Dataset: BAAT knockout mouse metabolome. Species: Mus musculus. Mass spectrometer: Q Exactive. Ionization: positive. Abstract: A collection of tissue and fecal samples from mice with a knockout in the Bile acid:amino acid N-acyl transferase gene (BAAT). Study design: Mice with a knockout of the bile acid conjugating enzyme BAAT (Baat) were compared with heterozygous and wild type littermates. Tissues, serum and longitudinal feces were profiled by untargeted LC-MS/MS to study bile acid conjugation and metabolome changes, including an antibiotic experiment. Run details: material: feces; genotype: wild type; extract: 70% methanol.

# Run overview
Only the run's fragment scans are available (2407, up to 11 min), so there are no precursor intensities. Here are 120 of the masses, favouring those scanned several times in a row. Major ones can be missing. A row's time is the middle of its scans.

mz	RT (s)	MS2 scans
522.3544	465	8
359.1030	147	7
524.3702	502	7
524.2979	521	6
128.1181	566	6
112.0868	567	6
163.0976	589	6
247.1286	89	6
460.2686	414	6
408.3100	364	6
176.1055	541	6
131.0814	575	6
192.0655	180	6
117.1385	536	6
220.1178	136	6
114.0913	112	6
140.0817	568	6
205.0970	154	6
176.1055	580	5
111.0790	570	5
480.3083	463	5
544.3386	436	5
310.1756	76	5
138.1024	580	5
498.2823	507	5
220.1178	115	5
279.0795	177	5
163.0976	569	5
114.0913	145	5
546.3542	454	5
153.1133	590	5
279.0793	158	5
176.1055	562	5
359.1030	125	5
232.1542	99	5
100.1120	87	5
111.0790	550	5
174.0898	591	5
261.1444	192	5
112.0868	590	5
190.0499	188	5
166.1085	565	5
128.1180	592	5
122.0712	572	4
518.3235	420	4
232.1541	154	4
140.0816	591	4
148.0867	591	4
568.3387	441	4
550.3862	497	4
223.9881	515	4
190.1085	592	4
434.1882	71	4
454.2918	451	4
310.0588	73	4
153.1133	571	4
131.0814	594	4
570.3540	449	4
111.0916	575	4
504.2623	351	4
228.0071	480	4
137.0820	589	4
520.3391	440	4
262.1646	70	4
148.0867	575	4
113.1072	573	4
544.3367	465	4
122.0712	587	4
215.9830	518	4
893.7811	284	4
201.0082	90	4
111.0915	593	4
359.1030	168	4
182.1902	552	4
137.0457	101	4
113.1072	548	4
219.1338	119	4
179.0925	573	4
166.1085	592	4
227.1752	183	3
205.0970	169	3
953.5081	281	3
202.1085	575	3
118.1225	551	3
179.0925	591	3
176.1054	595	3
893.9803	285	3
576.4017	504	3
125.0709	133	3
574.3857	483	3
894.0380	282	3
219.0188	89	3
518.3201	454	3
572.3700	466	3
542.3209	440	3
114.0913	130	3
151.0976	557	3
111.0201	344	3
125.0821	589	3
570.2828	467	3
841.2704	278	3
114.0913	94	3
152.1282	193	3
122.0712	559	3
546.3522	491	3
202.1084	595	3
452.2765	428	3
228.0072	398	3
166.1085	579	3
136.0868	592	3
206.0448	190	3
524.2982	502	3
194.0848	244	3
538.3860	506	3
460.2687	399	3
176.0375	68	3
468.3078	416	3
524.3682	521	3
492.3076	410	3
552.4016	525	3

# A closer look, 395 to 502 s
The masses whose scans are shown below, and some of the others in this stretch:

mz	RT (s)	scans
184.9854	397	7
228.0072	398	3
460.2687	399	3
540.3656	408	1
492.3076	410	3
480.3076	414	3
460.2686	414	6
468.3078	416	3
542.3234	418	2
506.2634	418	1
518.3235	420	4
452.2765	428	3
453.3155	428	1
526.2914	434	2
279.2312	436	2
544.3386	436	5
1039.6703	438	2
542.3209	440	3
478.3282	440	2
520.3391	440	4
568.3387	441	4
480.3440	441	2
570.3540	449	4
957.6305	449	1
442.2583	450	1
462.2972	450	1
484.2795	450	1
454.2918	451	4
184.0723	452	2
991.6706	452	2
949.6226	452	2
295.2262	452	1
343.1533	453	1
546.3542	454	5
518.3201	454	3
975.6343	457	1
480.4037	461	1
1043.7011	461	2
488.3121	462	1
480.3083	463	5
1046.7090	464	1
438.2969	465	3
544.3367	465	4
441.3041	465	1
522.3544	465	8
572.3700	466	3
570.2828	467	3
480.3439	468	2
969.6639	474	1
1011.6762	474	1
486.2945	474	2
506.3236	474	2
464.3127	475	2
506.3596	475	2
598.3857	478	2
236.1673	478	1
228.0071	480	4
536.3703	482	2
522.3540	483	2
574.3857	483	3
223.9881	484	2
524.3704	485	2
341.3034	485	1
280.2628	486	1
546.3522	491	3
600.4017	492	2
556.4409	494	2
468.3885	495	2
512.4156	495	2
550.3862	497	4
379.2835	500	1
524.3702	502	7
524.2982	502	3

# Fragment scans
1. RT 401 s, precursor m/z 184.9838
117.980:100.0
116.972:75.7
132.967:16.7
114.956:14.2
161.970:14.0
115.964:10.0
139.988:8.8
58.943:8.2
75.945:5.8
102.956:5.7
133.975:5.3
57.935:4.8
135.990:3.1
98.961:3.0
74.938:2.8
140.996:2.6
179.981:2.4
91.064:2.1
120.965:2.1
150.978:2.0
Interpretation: Reads as inorganic or metal-containing ion.

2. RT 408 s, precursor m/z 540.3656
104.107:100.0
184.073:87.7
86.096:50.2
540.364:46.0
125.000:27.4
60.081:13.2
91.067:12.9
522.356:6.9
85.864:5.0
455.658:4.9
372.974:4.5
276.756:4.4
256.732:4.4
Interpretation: C26H55NO8P+; most likely C26H54NO8P as [M+H]+. No structure assigned. Class: Glycerophospholipids.
Peak formulas, by exact mass: 60.081: C3H10N+; 86.096: C5H12N+; 104.107: C5H14NO+; 125.000: C2H6O4P+; 184.073: C5H15NO4P+; 522.356: C26H53NO7P+ (loss of H2O); 540.364: precursor

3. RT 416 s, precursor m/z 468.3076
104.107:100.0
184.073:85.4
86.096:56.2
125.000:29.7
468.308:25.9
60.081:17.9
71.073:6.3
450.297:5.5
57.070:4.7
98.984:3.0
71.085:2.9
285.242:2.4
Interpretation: lysophosphatidylcholine; LPC 14:0; C22H46NO7P; [M+H]+. Branching and the place of the chain on the backbone are not determined.
Peak formulas, by exact mass: 57.070: C4H9+; 60.081: C3H10N+; 86.096: C5H12N+; 104.107: C5H14NO+; 125.000: C2H6O4P+; 184.073: C5H15NO4P+; 450.297: C22H45NO6P+ (loss of H2O); 468.308: precursor

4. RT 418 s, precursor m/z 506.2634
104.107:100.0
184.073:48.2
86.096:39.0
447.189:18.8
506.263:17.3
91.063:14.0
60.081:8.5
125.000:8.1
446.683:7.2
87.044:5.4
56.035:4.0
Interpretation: Comes out with scan 3, and together they fit one molecule, C22H46NO7P, as [M+H]+ there and [M+K]+ here. Tentatively the lipid LPC 14:0 (C22H46NO7P, [M+K]+).
Peak formulas, by exact mass: 60.081: C3H10N+; 86.096: C5H12N+; 87.044: C4H7O2+; 104.107: C5H14NO+; 447.189: C19H37KO7P+ (loss of C3H9N); 506.263: precursor

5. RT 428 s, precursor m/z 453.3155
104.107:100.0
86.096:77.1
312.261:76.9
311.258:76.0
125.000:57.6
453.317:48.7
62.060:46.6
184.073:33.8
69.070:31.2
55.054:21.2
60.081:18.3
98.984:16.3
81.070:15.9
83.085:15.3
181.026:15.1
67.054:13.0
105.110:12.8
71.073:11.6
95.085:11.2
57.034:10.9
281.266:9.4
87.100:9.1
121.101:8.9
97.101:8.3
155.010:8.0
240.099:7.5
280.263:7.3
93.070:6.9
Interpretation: Tentatively the lipid LPC O-14:1 (C22H46NO6P, [M+H]+). What was isolated is the M+1 isotope of that ion.

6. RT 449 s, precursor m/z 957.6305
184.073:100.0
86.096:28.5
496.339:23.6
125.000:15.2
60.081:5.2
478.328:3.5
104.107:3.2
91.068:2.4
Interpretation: By mass alone: 86.096 C5H12N+, 60.081 C3H10N+. No confident formula. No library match.

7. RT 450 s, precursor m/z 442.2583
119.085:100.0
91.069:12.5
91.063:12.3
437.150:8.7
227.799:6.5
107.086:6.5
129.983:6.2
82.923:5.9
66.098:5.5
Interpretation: Tentative composition C26H36NO5+. This ion alone may not settle the call.
Peak formulas, by exact mass: 107.086: C8H11+; 119.085: C9H11+

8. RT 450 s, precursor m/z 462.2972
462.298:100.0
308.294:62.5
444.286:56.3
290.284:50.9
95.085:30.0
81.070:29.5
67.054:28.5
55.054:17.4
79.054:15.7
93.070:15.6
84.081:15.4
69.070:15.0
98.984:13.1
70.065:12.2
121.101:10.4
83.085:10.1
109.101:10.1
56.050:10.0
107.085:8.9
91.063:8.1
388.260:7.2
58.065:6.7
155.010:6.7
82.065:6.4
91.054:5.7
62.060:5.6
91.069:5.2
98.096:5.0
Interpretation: Probably LPE O-18:3, C23H44NO6P, as [M+H]+.
Peak formulas, by exact mass: 55.054: C4H7+; 56.050: C3H6N+; 58.065: C3H8N+; 62.060: C2H8NO+; 67.054: C5H7+; 69.070: C5H9+; 70.065: C4H8N+; 79.054: C6H7+; 81.070: C6H9+; 82.065: C5H8N+; 83.085: C6H11+; 84.081: C5H10N+; 91.054: C7H7+; 93.070: C7H9+; 95.085: C7H11+; 98.096: C6H12N+; 98.984: H4O4P+; 107.085: C8H11+; 109.101: C8H13+; 121.101: C9H13+; 155.010: C3H8O5P+; 290.284: C20H36N+ (loss of C3H9O6P); 308.294: C20H38NO+ (loss of C3H7O5P); 388.260: C20H39NO4P+ (loss of C3H6O2); 444.286: C23H43NO5P+ (loss of H2O); 462.298: precursor

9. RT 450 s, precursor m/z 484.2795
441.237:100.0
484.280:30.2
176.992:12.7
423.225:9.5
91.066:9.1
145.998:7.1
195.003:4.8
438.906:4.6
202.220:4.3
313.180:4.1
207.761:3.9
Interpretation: Comes out with scan 8, and together they fit one molecule, C23H44NO6P, as [M+H]+ there and [M+Na]+ here. Tentatively the lipid LPE O-18:3 (C23H44NO6P, [M+Na]+).
Peak formulas, by exact mass: 145.998: C2H6NNaO3P+; 176.992: C3H7NaO5P+; 195.003: C3H9NaO6P+; 313.180: C20H25O3+; 441.237: C21H39NaO6P+ (loss of C2H5N); 484.280: precursor

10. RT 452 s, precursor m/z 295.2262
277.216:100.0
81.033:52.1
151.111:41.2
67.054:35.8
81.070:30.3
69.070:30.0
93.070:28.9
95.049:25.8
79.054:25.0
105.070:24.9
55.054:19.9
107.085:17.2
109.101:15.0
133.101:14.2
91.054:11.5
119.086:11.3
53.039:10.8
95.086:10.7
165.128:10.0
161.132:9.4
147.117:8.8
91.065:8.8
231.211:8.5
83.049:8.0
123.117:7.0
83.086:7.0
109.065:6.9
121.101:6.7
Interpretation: Tentatively the lipid FA 18:3;O (C18H30O3, [M+H]+).
Peak formulas, by exact mass: 53.039: C4H5+; 55.054: C4H7+; 67.054: C5H7+; 69.070: C5H9+; 79.054: C6H7+; 81.033: C5H5O+; 81.070: C6H9+; 83.049: C5H7O+; 83.086: C6H11+; 91.054: C7H7+; 93.070: C7H9+; 95.049: C6H7O+; 95.086: C7H11+; 105.070: C8H9+ (loss of C10H22O3); 107.085: C8H11+ (loss of C10H20O3); 109.065: C7H9O+ (loss of C11H22O2); 109.101: C8H13+ (loss of C10H18O3); 119.086: C9H11+ (loss of C9H20O3); 121.101: C9H13+ (loss of C9H18O3); 123.117: C9H15+ (loss of C9H16O3); 133.101: C10H13+ (loss of C8H18O3); 147.117: C11H15+ (loss of C7H16O3); 151.111: C10H15O+ (loss of C8H16O2); 161.132: C12H17+ (loss of C6H14O3); 165.128: C11H17O+ (loss of C7H14O2); 231.211: C17H27+ (loss of CH2O2 + H2O); 277.216: C18H29O2+ (loss of H2O)

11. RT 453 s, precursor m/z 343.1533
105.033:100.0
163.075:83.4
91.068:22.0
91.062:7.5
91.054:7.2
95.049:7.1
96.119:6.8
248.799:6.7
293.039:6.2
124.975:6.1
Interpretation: Tentatively Di(propylene glycol) dibenzoate, CC(COCC(C)OC(=O)c1ccccc1)OC(=O)c1ccccc1 (C20H22O5, [M+H]+).
Peak formulas, by exact mass: 91.054: C7H7+; 95.049: C6H7O+; 105.033: C7H5O+; 163.075: C10H11O2+ (loss of C10H12O3)
Candidates for C20H22O5 [M+H]+, with the chance of each: Di(propylene glycol) dibenzoate, CC(COCC(C)OC(=O)c1ccccc1)OC(=O)c1ccccc1 51%; 2-(2-benzoyloxypropoxy)propyl benzoate, CC(COC(=O)c1ccccc1)OCC(C)OC(=O)c1ccccc1 22%; 3-(3-benzoyloxypropoxy)propyl benzoate, O=C(OCCCOCCCOC(=O)c1ccccc1)c1ccccc1 12%; 2-(1-benzoyloxypropan-2-yloxy)propyl benzoate, CC(COC(=O)c1ccccc1)OC(C)COC(=O)c1ccccc1 6%; none of these 9%

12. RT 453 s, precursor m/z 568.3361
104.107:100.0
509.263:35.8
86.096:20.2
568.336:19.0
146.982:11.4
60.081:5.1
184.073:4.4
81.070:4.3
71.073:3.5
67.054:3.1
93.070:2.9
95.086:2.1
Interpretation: Tentatively the lipid LPC 20:3 (C28H52NO7P, [M+Na]+).
Peak formulas, by exact mass: 60.081: C3H10N+; 81.070: C6H9+; 86.096: C5H12N+; 104.107: C5H14NO+; 146.982: C2H5NaO4P+; 509.263: C25H43NaO7P+ (loss of C3H9N); 568.336: precursor

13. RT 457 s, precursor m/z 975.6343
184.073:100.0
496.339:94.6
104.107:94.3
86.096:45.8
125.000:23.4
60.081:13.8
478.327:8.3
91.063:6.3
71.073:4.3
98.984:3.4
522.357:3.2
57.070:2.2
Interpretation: By mass alone: 104.107 C5H14NO+, 86.096 C5H12N+, 60.081 C3H10N+. Often a marker: 104.107 (choline); isomers are possible. No confident formula. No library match.

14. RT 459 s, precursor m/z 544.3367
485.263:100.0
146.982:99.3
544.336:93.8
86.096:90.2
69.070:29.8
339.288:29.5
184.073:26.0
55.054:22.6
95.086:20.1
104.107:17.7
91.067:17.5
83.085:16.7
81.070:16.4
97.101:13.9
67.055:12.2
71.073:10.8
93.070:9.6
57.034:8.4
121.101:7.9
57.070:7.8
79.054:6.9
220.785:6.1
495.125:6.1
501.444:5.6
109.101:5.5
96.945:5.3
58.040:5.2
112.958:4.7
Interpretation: Probably LPC 18:1, C26H52NO7P, as [M+Na]+.
Peak formulas, by exact mass: 55.054: C4H7+; 57.034: C3H5O+; 57.070: C4H9+; 67.055: C5H7+; 69.070: C5H9+; 79.054: C6H7+; 81.070: C6H9+; 83.085: C6H11+; 86.096: C5H12N+; 93.070: C7H9+; 95.086: C7H11+; 97.101: C7H13+; 104.107: C5H14NO+; 109.101: C8H13+; 121.101: C9H13+; 146.982: C2H5NaO4P+; 339.288: C21H39O3+; 485.263: C23H43NaO7P+ (loss of C3H9N); 544.336: precursor

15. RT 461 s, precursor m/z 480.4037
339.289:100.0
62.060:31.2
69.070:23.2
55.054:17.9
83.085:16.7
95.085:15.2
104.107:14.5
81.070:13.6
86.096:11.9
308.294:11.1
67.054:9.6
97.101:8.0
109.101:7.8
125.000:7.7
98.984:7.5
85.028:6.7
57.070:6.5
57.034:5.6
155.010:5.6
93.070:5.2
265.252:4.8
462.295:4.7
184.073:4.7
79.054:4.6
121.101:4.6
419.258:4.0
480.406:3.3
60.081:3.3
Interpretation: Tentative composition C29H54NO4+. The call may need more than this one scan.
Peak formulas, by exact mass: 55.054: C4H7+; 57.034: C3H5O+; 57.070: C4H9+; 62.060: C2H8NO+; 67.054: C5H7+; 69.070: C5H9+; 79.054: C6H7+; 81.070: C6H9+; 83.085: C6H11+; 85.028: C4H5O2+; 86.096: C5H12N+; 93.070: C7H9+; 95.085: C7H11+; 97.101: C7H13+; 104.107: C5H14NO+; 109.101: C8H13+; 121.101: C9H13+; 265.252: C18H33O+; 308.294: C20H38NO+ (loss of C9H16O3); 339.289: C21H39O3+ (loss of C8H15NO); 480.406: precursor

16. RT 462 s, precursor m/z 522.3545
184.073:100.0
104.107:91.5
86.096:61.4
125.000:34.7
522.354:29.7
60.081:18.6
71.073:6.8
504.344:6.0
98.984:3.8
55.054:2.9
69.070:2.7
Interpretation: Appears at about the same time as scan 14, and the two masses fit one molecule, C26H52NO7P, as [M+Na]+ there and [M+H]+ here. [M+H]+ of LPC 18:1, C26H52NO7P (rule-based lipid annotation). The chain is known only by its carbons and double bonds.
Peak formulas, by exact mass: 60.081: C3H10N+; 86.096: C5H12N+; 104.107: C5H14NO+; 125.000: C2H6O4P+; 184.073: C5H15NO4P+; 504.344: C26H51NO6P+ (loss of H2O); 522.354: precursor

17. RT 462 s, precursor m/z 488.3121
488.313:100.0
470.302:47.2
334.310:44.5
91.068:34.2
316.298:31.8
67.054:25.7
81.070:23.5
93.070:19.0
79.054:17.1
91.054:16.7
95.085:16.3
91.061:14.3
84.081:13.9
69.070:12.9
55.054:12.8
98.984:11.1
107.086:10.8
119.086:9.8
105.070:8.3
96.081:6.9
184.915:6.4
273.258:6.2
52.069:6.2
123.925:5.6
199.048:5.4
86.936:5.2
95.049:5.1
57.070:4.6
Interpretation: C25H47NO6P+; most likely C25H46NO6P as [M+H]+. No structure assigned.
Peak formulas, by exact mass: 55.054: C4H7+; 57.070: C4H9+; 67.054: C5H7+; 69.070: C5H9+; 79.054: C6H7+; 81.070: C6H9+; 84.081: C5H10N+; 91.054: C7H7+; 93.070: C7H9+; 95.049: C6H7O+; 95.085: C7H11+; 96.081: C6H10N+; 98.984: H4O4P+; 105.070: C8H9+; 107.086: C8H11+; 119.086: C9H11+; 273.258: C20H33+; 334.310: C22H40NO+ (loss of C3H7O5P); 470.302: C25H45NO5P+ (loss of H2O); 488.313: precursor
Candidates for C25H46NO6P [M+H]+, with the chance of each: CCCCCC=CCC=CCC=CCC=CCCCCNCCOP(=O)(O)OCC(O)CO (in silico) 14%; CCCCCC=CCC=CCCCCCCCCC#COCC(O)COP(=O)(O)OCCN 6%; none of these 80%

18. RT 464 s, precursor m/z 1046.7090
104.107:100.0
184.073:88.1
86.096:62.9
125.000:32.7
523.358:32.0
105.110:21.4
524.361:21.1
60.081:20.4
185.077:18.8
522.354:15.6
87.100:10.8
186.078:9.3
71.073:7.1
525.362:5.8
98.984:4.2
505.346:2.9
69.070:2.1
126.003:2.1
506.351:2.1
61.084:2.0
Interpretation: By mass alone: 104.107 C5H14NO+, 86.096 C5H12N+, 60.081 C3H10N+. Often a marker: 104.107 (choline); isomers are possible. No confident formula. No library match.

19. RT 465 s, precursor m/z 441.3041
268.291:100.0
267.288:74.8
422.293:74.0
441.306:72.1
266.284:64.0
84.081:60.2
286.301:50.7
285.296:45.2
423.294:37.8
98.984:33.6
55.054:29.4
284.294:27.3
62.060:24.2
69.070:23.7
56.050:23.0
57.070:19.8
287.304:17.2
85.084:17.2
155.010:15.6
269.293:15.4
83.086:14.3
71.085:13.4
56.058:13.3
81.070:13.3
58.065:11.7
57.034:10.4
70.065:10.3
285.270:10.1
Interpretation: Precursor loses H2O to 423.294. By mass alone: 84.081 C5H10N+, 83.086 C6H11+, 81.070 C6H9+, 71.085 C5H11+, 70.065 C4H8N+, 69.070 C5H9+, 62.060 C2H8NO+, 58.065 C3H8N+, 57.070 C4H9+, 57.034 C3H5O+, 56.050 C3H6N+, 55.054 C4H7+. Often a marker: 84.081 (lysine or pipecolate immonium); isomers are possible. No confident formula. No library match.

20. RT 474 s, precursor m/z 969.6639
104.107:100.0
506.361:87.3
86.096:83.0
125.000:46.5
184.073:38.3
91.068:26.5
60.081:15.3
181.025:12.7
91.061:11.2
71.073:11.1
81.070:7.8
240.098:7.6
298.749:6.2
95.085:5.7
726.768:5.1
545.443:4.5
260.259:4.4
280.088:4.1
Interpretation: By mass alone: 104.107 C5H14NO+, 95.085 C7H11+, 86.096 C5H12N+, 81.070 C6H9+, 60.081 C3H10N+. Often a marker: 104.107 (choline); isomers are possible. No confident formula. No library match.

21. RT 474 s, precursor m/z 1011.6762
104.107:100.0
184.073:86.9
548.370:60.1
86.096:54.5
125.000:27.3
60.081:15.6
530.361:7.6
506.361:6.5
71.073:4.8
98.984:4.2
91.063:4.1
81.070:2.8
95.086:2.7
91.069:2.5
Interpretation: By mass alone: 104.107 C5H14NO+, 86.096 C5H12N+, 60.081 C3H10N+. Often a marker: 104.107 (choline); isomers are possible. No confident formula. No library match.

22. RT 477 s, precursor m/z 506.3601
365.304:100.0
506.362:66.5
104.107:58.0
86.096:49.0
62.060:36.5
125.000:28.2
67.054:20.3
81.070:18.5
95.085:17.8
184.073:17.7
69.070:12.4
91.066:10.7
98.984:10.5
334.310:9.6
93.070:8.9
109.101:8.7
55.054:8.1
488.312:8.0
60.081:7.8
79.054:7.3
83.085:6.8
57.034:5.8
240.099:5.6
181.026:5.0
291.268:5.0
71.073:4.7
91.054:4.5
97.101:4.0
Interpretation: Tentative composition C26H53NO6P+. This ion alone may not settle the call.
Peak formulas, by exact mass: 55.054: C4H7+; 57.034: C3H5O+; 60.081: C3H10N+; 62.060: C2H8NO+; 67.054: C5H7+; 69.070: C5H9+; 79.054: C6H7+; 81.070: C6H9+; 83.085: C6H11+; 86.096: C5H12N+; 91.054: C7H7+; 93.070: C7H9+; 95.085: C7H11+; 98.984: H4O4P+; 104.107: C5H14NO+; 109.101: C8H13+; 125.000: C2H6O4P+; 181.026: C5H10O5P+; 184.073: C5H15NO4P+; 240.099: C8H19NO5P+; 291.268: C20H35O+; 334.310: C22H40NO+; 365.304: C23H41O3+; 506.362: precursor

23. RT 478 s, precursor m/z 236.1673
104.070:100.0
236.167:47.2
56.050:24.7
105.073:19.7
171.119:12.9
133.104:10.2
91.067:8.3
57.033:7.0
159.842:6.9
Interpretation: Ranked ion formulas (unconfirmed): C11H26NO2S+ 0.82. The first would be C11H25NO2S as [M+H]+. If C11H26NO2S+: fragment formulas: 171.119 C10H19S+, 133.104 C7H17S+, 104.070 C4H10NO2+, 57.033 C3H5O+, 56.050 C3H6N+. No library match.

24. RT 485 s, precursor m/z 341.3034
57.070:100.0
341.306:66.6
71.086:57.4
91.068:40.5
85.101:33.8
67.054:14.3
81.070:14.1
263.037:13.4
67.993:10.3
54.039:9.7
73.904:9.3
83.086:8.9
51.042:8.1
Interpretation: Tentative composition C21H41O3+. A better scan would help confirm this.
Peak formulas, by exact mass: 57.070: C4H9+; 67.054: C5H7+; 71.086: C5H11+; 81.070: C6H9+; 83.086: C6H11+; 85.101: C6H13+; 341.306: precursor

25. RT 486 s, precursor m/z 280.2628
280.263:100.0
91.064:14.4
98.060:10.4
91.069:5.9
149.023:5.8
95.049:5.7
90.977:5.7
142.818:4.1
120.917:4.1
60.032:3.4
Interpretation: Tentative composition C18H34NO+. Possibly formed in the source.

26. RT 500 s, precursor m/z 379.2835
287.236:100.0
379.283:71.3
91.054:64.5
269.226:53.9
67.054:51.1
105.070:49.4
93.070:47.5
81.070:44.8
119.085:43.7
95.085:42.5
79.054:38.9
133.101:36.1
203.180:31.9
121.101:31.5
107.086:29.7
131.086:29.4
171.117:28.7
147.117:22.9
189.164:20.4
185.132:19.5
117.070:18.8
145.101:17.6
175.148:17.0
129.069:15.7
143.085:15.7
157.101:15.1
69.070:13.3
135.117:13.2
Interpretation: C23H39O4+; most likely C23H38O4 as [M+H]+. No structure assigned. Class: Glycerolipids.
Peak formulas, by exact mass: 67.054: C5H7+; 69.070: C5H9+; 79.054: C6H7+; 81.070: C6H9+; 91.054: C7H7+; 93.070: C7H9+; 95.085: C7H11+; 105.070: C8H9+; 107.086: C8H11+; 117.070: C9H9+; 119.085: C9H11+; 121.101: C9H13+; 129.069: C10H9+; 131.086: C10H11+; 133.101: C10H13+; 135.117: C10H15+; 143.085: C11H11+; 145.101: C11H13+; 147.117: C11H15+; 157.101: C12H13+; 171.117: C13H15+; 175.148: C13H19+; 185.132: C14H17+; 189.164: C14H21+ (loss of C9H18O4); 203.180: C15H23+ (loss of C8H16O4); 269.226: C20H29+; 287.236: C20H31O+ (loss of C3H8O3); 379.283: precursor

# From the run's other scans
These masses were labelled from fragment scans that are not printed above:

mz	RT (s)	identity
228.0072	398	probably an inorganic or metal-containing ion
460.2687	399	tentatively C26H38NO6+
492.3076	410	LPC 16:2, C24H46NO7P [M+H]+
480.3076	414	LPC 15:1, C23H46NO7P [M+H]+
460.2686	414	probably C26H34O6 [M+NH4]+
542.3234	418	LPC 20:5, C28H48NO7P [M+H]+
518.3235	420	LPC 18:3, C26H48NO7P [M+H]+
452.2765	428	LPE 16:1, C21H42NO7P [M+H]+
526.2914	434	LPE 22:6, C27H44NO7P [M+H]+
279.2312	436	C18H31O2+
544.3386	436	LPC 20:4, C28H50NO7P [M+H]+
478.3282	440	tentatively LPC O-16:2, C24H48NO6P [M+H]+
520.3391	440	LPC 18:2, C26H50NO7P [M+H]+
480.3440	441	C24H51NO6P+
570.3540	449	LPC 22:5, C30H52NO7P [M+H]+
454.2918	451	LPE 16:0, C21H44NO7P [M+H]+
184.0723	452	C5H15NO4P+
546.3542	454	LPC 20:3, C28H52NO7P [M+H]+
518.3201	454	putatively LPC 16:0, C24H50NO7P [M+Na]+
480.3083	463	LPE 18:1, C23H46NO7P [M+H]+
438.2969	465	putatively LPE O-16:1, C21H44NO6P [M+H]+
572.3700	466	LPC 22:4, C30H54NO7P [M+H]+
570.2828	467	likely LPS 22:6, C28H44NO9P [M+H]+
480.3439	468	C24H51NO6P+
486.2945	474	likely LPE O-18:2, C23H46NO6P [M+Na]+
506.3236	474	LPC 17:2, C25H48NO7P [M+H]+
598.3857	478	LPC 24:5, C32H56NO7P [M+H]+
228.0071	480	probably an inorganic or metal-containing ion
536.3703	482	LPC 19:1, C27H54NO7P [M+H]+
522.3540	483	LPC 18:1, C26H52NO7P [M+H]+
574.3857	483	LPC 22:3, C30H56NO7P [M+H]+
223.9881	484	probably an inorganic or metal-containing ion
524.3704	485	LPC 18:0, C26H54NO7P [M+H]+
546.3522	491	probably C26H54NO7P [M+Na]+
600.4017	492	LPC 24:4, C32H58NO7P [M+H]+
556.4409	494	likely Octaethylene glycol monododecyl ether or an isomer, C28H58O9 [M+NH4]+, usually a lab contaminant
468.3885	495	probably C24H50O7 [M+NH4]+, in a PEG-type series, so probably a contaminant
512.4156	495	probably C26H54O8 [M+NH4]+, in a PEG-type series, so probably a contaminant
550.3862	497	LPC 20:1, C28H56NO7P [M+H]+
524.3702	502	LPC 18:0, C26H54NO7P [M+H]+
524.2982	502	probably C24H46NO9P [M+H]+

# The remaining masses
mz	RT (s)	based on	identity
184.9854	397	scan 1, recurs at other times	probably an inorganic or metal-containing ion (perhaps background, or a peak's tail)
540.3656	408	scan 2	probably C26H54NO8P [M+H]+
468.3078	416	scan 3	LPC 14:0, C22H46NO7P [M+H]+
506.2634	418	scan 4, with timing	probably [M+K]+ of the molecule that gives 468.3078 (LPC 14:0)
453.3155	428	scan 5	perhaps an isotope peak of C22H47NO6P+
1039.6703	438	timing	probably [2M+H]+ of the molecule that gives 520.3391 (LPC 18:2)
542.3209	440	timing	probably [M+Na]+ of the molecule that gives 520.3391 (LPC 18:2)
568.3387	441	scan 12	tentatively LPC 20:3, C28H52NO7P [M+Na]+
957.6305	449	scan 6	unknown
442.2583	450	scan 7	tentatively C26H36NO5+
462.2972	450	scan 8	likely LPE O-18:3, C23H44NO6P [M+H]+
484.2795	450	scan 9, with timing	probably [M+Na]+ of the molecule that gives 462.2972 (likely LPE O-18:3)
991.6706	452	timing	probably [2M+H]+ of the molecule that gives 518.3201 (putatively LPC 16:0)
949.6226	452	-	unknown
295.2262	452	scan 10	tentatively FA 18:3;O, C18H30O3 [M+H]+
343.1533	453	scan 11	tentatively Di(propylene glycol) dibenzoate, C20H22O5 [M+H]+, usually a lab contaminant
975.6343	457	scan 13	unknown
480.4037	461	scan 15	tentatively C29H54NO4+
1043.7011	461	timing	probably [2M+H]+ of the molecule that gives 522.3544 (LPC 18:1)
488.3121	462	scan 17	probably C25H46NO6P [M+H]+
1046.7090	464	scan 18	unknown
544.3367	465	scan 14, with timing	probably [M+Na]+ of the molecule that gives 522.3544 (LPC 18:1)
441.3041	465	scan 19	unknown
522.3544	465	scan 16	LPC 18:1, C26H52NO7P [M+H]+
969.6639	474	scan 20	unknown
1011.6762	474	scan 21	unknown
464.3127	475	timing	probably [M+H]+ of the molecule that gives 486.2945 (likely LPE O-18:2)
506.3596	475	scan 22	tentatively C26H53NO6P+
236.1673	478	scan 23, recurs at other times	unknown (perhaps background, or a peak's tail)
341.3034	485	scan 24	tentatively C21H41O3+
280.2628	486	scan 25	tentatively C18H34NO+
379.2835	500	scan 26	probably C23H38O4 [M+H]+

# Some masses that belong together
- At 416 s, 2 masses probably come from one molecule, LPC 14:0 (C22H46NO7P): 468.3078 [M+H]+ and 506.2634 [M+K]+.
- At 440 s, 3 masses probably come from one molecule, LPC 18:2 (C26H50NO7P): 520.3391 [M+H]+, 542.3209 [M+Na]+ and 1039.6703 [2M+H]+.
- At 450 s, 2 masses probably come from one molecule, likely LPE O-18:3 (C23H44NO6P): 462.2972 [M+H]+ and 484.2795 [M+Na]+.
- At 454 s, 2 masses probably come from one molecule, putatively LPC 16:0 (C24H50NO7P): 518.3201 [M+Na]+ and 991.6706 [2M+H]+.
- At 465 s, 3 masses probably come from one molecule, LPC 18:1 (C26H52NO7P): 522.3544 [M+H]+, 544.3367 [M+Na]+ and 1043.7011 [2M+H]+.
- At 474 s, 2 masses probably come from one molecule, likely LPE O-18:2 (C23H46NO6P): 486.2945 [M+Na]+ and 464.3127 [M+H]+.